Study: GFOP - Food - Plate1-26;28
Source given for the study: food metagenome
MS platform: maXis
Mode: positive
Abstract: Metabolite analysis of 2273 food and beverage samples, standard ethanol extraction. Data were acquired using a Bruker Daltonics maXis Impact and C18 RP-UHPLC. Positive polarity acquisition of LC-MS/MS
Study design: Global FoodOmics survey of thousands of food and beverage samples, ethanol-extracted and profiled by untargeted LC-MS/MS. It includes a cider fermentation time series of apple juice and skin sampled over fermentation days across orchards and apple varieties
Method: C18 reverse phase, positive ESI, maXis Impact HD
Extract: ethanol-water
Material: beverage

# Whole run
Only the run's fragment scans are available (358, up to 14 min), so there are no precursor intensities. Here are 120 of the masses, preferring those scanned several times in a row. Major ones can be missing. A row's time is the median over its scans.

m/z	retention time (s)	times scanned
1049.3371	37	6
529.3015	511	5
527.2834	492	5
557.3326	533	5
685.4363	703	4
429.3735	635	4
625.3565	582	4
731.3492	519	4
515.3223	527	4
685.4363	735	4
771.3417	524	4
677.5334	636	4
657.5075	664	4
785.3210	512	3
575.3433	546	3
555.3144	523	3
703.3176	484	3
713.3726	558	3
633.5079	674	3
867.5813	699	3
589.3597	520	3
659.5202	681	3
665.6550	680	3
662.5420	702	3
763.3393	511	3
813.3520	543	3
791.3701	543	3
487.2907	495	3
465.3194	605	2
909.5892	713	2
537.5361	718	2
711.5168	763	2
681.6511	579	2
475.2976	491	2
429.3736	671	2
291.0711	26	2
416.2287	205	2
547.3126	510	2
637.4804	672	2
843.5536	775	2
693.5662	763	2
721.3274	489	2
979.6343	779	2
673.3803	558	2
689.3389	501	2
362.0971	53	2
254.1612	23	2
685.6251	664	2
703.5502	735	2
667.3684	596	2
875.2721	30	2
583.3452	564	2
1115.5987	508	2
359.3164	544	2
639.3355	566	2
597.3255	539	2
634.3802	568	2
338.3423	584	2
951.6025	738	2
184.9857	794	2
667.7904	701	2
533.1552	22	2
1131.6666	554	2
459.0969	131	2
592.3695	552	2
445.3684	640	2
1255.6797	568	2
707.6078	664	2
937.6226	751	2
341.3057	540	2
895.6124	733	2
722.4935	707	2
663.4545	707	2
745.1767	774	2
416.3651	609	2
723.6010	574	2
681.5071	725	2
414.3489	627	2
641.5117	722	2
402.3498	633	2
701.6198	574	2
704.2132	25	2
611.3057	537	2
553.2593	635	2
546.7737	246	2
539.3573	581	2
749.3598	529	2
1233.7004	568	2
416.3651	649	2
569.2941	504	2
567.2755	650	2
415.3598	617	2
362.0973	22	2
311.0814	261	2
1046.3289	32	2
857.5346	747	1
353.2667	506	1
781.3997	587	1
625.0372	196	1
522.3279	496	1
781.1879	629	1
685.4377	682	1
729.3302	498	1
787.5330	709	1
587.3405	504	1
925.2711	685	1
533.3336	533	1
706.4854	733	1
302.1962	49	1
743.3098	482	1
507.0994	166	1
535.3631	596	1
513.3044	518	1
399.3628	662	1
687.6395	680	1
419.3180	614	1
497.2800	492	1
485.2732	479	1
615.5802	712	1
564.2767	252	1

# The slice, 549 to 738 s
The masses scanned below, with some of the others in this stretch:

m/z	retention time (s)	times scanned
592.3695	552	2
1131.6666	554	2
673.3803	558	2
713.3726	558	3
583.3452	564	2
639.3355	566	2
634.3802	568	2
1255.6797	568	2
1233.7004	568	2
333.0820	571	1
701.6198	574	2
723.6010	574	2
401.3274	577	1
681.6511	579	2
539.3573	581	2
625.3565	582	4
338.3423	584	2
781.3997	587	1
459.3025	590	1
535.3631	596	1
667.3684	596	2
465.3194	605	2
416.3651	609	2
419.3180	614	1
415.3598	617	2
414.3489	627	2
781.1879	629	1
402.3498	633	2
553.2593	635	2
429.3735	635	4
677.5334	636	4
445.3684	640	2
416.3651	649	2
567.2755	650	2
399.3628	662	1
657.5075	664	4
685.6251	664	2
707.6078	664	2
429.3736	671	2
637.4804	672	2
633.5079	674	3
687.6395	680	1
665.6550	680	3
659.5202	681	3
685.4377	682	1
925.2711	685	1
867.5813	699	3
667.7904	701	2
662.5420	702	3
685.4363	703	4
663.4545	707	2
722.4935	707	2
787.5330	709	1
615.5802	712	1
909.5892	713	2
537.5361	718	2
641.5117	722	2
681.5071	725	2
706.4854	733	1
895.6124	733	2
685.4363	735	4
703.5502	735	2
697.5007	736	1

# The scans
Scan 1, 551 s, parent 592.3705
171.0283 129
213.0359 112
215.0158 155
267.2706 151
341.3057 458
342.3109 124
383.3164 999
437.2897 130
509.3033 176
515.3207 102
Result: Ion formula probably C29H54NO11+. This ion alone may not settle the call.
Peaks: 171.0283 C7H7O5+ | 267.2706 C18H35O+ | 341.3057 C21H41O3+ | 383.3164 C23H43O4+ | 509.3033 C27H43NO8+• | 515.3207 C27H47O9+ loss of C2H7NO2

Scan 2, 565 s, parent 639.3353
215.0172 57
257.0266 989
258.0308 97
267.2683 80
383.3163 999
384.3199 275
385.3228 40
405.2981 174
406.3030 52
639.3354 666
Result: Tentatively CCCCCCCCCCCCCCCCCC(=O)OCC(COC(=O)C(OC(C)=O)C(OC(C)=O)C(=O)O)OC(C)=O or a related isomer (C31H52O12, [M+Na]+). Class: Carboxylic acids and derivatives.
Peaks: 215.0172 C6H8NaO7+ | 257.0266 C8H10NaO8+ | 267.2683 C18H35O+ | 405.2981 C23H42NaO4+ | 639.3354 C31H52NaO12+ precursor

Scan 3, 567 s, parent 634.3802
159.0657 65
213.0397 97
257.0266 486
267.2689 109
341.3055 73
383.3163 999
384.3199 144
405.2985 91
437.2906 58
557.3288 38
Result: Comes out with scan 2, and the two masses fit one molecule, C31H52O12, as [M+Na]+ there and [M+NH4]+ here. That would make the ion C31H56NO12+.
Candidates for C31H52O12 [M+NH4]+, with the chance of each: CCCCCCCCCCCCCCCCCC(=O)OCC(COC(=O)C(OC(C)=O)C(OC(C)=O)C(=O)O)OC(C)=O 45% | CCCCCCCCCCCCCCCCCC(=O)OCC(COC(C)=O)OC(=O)C(OC(C)=O)C(OC(C)=O)C(=O)O (in silico) 3% | something else 52%
Peaks: 159.0657 C7H11O4+ | 213.0397 C9H9O6+ | 267.2689 C18H35O+ | 341.3055 C21H41O3+ | 383.3163 C23H43O4+ | 437.2906 C25H41O6+

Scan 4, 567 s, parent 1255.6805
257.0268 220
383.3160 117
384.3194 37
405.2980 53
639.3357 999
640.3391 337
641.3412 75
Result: Comes out with scan 2, and the two masses fit one molecule, C31H52O12, as [M+Na]+ there and [2M+Na]+ here. So this ion is probably C62H104NaO24+.

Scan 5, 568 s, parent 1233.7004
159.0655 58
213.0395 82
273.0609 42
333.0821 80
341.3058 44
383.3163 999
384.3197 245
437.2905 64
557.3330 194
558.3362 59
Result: Comes out with scan 2, and together they fit one molecule, C31H52O12, as [M+Na]+ there and [2M+H]+ here. So this ion is probably C62H105O24+.
Peaks: 159.0655 C7H11O4+ | 213.0395 C9H9O6+ | 273.0609 C11H13O8+ | 333.0821 C13H17O10+ | 341.3058 C21H41O3+ | 383.3163 C23H43O4+ | 437.2905 C25H41O6+

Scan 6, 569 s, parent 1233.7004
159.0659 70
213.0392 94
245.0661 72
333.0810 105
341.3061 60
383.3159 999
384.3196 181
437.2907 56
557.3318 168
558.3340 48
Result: Appears at about the same time as scan 2, and together they fit one molecule, C31H52O12, as [M+Na]+ there and [2M+H]+ here. Tentatively CCCCCCCCCCCCCCCCCC(=O)OCC(COC(=O)C(OC(C)=O)C(OC(C)=O)C(=O)O)OC(C)=O or a related isomer (C31H52O12, [2M+H]+). This ion alone may not settle the call.
Peaks: 159.0659 C7H11O4+ | 213.0392 C9H9O6+ | 245.0661 C10H13O7+ | 333.0810 C13H17O10+ | 341.3061 C21H41O3+ | 383.3159 C23H43O4+ | 437.2907 C25H41O6+

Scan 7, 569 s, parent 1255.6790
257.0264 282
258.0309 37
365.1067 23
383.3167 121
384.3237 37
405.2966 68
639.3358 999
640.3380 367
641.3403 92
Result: Elutes with scan 2, and together they fit one molecule, C31H52O12, as [M+Na]+ there and [2M+Na]+ here. That would make the ion C62H104NaO24+.

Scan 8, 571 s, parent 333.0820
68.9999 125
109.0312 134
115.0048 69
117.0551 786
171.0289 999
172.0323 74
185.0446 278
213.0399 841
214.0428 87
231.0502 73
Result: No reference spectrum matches. Formula: undetermined. Neutral losses: C6H10O5 to 171.0289. Fragments with one fitting formula: 117.0551 C5H9O3+.

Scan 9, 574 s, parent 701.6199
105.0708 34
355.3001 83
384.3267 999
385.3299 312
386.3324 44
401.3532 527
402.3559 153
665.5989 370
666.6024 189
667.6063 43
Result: Ion formula probably C44H81N2O4+.
Candidates for C44H80N2O4 [M+H]+, with the chance of each: CCCCCCC(O)CCCCCCCCCCC(=O)NCc1cccc(CNC(=O)CCCCCCCCCCC(O)CCCCCC)c1 28% | CCCCCCC(O)CCCCCCCCCCC(=O)NCc1ccc(CNC(=O)CCCCCCCCCCC(O)CCCCCC)cc1 17% | CCCCCCCC(O)CCCCCCCCCC(=O)NCc1cccc(CNC(=O)CCCCCCCCCC(O)CCCCCCC)c1 3% | something else 52%
Peaks: 355.3001 C25H39O+ | 384.3267 C26H42NO+ | 401.3532 C26H45N2O+ | 665.5989 C44H77N2O2+ loss of 2 H2O

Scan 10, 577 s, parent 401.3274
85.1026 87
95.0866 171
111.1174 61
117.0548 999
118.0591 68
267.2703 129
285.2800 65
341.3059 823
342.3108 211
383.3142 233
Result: Ion formula probably C23H45O5+.
Peaks: 95.0866 C7H11+ | 111.1174 C8H15+ | 117.0548 C5H9O3+ | 267.2703 C18H35O+ | 285.2800 C18H37O2+ | 341.3059 C21H41O3+ loss of C2H4O2

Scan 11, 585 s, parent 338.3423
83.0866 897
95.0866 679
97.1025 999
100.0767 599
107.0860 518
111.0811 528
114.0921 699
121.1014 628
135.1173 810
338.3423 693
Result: Ion C22H44NO+, likely [M+H]+ of C22H43NO; structure open. Class: Fatty Acyls.
Peaks: 83.0866 C6H11+ | 95.0866 C7H11+ | 97.1025 C7H13+ | 100.0767 C5H10NO+ | 107.0860 C8H11+ | 111.0811 C7H11O+ | 114.0921 C6H12NO+ | 121.1014 C9H13+ | 135.1173 C10H15+ | 338.3423 C22H44NO+ precursor

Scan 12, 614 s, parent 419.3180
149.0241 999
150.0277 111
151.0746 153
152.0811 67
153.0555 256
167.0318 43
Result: Ion formula probably C26H43O4+. A better scan would help confirm this.
Peaks: 149.0241 C8H5O3+ | 153.0555 C8H9O3+

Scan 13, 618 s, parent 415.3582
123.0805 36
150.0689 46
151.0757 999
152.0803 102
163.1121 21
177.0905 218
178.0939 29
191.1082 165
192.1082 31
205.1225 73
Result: Ion formula probably C28H47O2+. Class: Prenol lipids.
Candidates for C28H46O2 [M+H]+, with the chance of each: CC(C)=CCCC(C)CCCC(C)CCCC1(C)CCc2cc(O)c(C)c(C)c2O1 28% | CC(C)=CCCC(C)CCCC(C)CCCC1(C)CCc2c(C)c(O)cc(C)c2O1 13% | something else 59%
Peaks: 151.0757 C9H11O2+ | 177.0905 C11H13O2+ | 191.1082 C12H15O2+ | 205.1225 C13H17O2+

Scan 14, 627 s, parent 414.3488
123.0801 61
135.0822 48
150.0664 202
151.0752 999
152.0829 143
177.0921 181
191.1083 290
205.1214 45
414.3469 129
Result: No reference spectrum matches. Tentative formulas, best first: C26H44N3O+, score 0.39.

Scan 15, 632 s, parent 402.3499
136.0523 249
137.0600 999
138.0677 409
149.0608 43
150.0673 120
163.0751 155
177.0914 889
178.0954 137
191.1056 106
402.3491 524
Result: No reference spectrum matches. Tentative formulas, best first: C25H44N3O+, score 0.09.

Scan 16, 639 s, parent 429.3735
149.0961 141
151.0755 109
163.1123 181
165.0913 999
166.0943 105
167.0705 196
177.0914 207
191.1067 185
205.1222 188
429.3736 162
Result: Ion formula probably C29H49O2+.
Peaks: 149.0961 C10H13O+ | 151.0755 C9H11O2+ | 163.1123 C11H15O+ | 165.0913 C10H13O2+ | 177.0914 C11H13O2+ | 191.1067 C12H15O2+ | 205.1222 C13H17O2+ | 429.3736 C29H49O2+ precursor

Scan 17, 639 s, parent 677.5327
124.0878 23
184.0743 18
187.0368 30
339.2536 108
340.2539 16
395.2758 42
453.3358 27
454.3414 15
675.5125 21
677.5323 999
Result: Ion formula probably C39H74NaO7+.
Peaks: 395.2758 C21H40NaO5+ | 677.5323 C39H74NaO7+ precursor

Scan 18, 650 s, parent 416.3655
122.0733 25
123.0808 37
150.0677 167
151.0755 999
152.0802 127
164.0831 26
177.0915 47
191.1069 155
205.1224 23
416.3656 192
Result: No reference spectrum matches. Tentative formulas, best first: C24H51NO2P+, score 0.09; C26H46N3O+, score 0.09.

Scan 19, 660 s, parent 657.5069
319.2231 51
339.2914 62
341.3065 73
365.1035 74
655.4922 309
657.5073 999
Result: Ion formula probably C39H70NaO6+.

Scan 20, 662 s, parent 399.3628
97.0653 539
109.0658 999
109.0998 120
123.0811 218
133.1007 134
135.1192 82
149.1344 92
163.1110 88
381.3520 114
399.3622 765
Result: Tentatively campest-4-en-3-one, CC(C)C(C)CCC(C)C1CCC2C3CCC4=CC(=O)CCC4(C)C3CCC12C (C28H46O, [M+H]+). Class: Steroids and steroid derivatives.
Candidates for C28H46O [M+H]+, with the chance of each: campest-4-en-3-one, CC(C)C(C)CCC(C)C1CCC2C3CCC4=CC(=O)CCC4(C)C3CCC12C 67% | CCC(C)CCCC(C)C1CCC2C3CCC4=CC(=O)CCC4(C)C3CCC12C 3% | something else 30%
Peaks: 97.0653 C6H9O+ | 109.0658 C7H9O+ | 123.0811 C8H11O+ | 133.1007 C10H13+ | 381.3520 C28H45+ loss of H2O | 399.3622 C28H47O+ precursor

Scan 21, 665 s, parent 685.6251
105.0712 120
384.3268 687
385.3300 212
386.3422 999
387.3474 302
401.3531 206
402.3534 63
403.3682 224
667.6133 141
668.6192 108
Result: Ion formula probably C44H81N2O3+.
Candidates for C44H80N2O3 [M+H]+, with the chance of each: CCCCCCCCCCCCCCCCCC(=O)NCc1cccc(CNC(=O)CCCCCCCCCCC(O)CCCCCC)c1 26% | something else 74%
Peaks: 105.0712 C8H9+ | 384.3268 C26H42NO+ | 386.3422 C26H44NO+ | 401.3531 C26H45N2O+ | 403.3682 C26H47N2O+ | 667.6133 C44H79N2O2+ loss of H2O

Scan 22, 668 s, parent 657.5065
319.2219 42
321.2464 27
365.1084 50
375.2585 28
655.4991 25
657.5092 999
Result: Composition C39H70NaO6+; not identified further. A better scan would help confirm this.

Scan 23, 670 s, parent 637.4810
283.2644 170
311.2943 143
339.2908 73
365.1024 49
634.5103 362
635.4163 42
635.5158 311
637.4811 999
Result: Ion formula probably C39H66NaO5+. A better scan would help confirm this.

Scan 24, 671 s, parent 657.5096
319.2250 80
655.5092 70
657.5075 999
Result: Ion formula probably C39H70NaO6+. A better scan would help confirm this.
Peaks: 319.2250 C18H32NaO3+ | 657.5075 C39H70NaO6+ precursor

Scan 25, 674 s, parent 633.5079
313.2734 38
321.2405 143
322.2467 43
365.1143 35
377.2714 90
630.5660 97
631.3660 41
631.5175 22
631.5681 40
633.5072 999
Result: Ion formula probably C39H69O6+.

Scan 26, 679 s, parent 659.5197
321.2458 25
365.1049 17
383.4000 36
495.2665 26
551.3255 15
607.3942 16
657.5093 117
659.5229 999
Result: Ion formula probably C39H72NaO6+. A better scan would help confirm this.

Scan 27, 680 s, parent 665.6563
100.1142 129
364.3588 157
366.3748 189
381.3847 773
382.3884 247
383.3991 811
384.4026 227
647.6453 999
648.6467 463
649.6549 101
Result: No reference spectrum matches. Tentative formulas, best first: C42H85N2O3+, score 0.94. Top candidate: [M+H]+ of C42H84N2O3. If C42H85N2O3+: fragments: 647.6453 C42H83N2O2+, 383.3991 C24H51N2O+, 381.3847 C24H49N2O+, 366.3748 C24H48NO+, 364.3588 C24H46NO+. Neutral losses: H2O to 647.6453.

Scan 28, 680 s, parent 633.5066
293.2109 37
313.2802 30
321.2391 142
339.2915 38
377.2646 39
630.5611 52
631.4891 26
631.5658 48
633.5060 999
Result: Ion formula probably C37H70NaO6+.
Peaks: 321.2391 C18H34NaO3+ | 339.2915 C21H39O3+ | 633.5060 C37H70NaO6+ precursor

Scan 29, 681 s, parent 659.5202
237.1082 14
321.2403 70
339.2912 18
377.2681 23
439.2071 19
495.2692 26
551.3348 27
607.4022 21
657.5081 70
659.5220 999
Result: Composition C39H72NaO6+; not identified further. A better scan would help confirm this.

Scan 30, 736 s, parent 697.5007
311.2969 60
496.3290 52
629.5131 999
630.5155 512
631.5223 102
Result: Likely inorganic or metal-containing ion.

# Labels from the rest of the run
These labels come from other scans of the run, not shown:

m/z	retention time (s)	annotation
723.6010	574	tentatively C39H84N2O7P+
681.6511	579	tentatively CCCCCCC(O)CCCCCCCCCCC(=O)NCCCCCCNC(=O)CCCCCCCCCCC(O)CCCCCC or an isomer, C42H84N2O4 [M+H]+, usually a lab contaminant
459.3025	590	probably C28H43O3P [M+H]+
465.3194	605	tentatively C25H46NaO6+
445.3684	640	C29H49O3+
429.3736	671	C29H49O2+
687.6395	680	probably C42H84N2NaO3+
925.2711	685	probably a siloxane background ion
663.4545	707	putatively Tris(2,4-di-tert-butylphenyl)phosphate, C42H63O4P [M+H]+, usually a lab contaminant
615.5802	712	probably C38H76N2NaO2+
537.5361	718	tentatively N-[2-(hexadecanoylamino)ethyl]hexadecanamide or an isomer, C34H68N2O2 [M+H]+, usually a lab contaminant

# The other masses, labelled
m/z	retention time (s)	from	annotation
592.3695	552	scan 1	tentatively C29H54NO11+
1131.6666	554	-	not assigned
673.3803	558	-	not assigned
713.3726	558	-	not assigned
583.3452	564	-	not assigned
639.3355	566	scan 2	tentatively CCCCCCCCCCCCCCCCCC(=O)OCC(COC(=O)C(OC(C)=O)C(OC(C)=O)C(=O)O)OC(C)=O or an isomer, C31H52O12 [M+Na]+
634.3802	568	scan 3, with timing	probably [M+NH4]+ of the molecule that gives 639.3355 (C31H52O12)
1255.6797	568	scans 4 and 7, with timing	probably [2M+Na]+ of the molecule that gives 639.3355 (C31H52O12)
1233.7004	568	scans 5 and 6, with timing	probably [2M+H]+ of the molecule that gives 639.3355 (C31H52O12)
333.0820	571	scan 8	not assigned
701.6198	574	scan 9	tentatively C44H81N2O4+
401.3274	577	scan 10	tentatively C23H45O5+
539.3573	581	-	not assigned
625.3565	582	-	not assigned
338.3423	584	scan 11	probably C22H43NO [M+H]+
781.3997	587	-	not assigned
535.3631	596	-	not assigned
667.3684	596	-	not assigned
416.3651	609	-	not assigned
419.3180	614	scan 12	tentatively C26H43O4+
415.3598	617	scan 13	tentatively C28H47O2+
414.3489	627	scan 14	not assigned
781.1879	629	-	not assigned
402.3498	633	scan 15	not assigned
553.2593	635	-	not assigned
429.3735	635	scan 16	tentatively C29H49O2+
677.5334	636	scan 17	tentatively C39H74NaO7+
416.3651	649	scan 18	not assigned
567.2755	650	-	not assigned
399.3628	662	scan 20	tentatively campest-4-en-3-one, C28H46O [M+H]+
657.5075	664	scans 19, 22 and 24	tentatively C39H70NaO6+
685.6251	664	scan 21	tentatively C44H81N2O3+
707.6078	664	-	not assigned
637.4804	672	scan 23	tentatively C39H66NaO5+
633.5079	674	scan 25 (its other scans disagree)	tentatively C39H69O6+
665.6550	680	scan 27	not assigned
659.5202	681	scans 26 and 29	tentatively C39H72NaO6+
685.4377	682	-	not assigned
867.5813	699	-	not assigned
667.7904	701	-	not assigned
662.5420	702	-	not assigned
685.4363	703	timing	probably [M+Na]+ of the molecule that gives 663.4545 (putatively Tris(2,4-di-tert-butylphenyl)phosphate), usually a lab contaminant
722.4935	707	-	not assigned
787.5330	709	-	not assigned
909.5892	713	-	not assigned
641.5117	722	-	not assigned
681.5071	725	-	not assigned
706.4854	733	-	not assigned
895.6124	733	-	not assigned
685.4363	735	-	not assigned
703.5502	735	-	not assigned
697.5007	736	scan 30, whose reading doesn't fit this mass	not assigned

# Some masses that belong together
- At 566 s, 4 masses probably come from one molecule, tentatively CCCCCCCCCCCCCCCCCC(=O)OCC(COC(=O)C(OC(C)=O)C(OC(C)=O)C(=O)O)OC(C)=O or an isomer (C31H52O12): 639.3355 [M+Na]+, 634.3802 [M+NH4]+, 1233.7004 [2M+H]+ and 1255.6797 [2M+Na]+.
- At 707 s, 2 masses probably come from one molecule, putatively Tris(2,4-di-tert-butylphenyl)phosphate (C42H63O4P), usually a lab contaminant: 663.4545 [M+H]+ and 685.4363 [M+Na]+.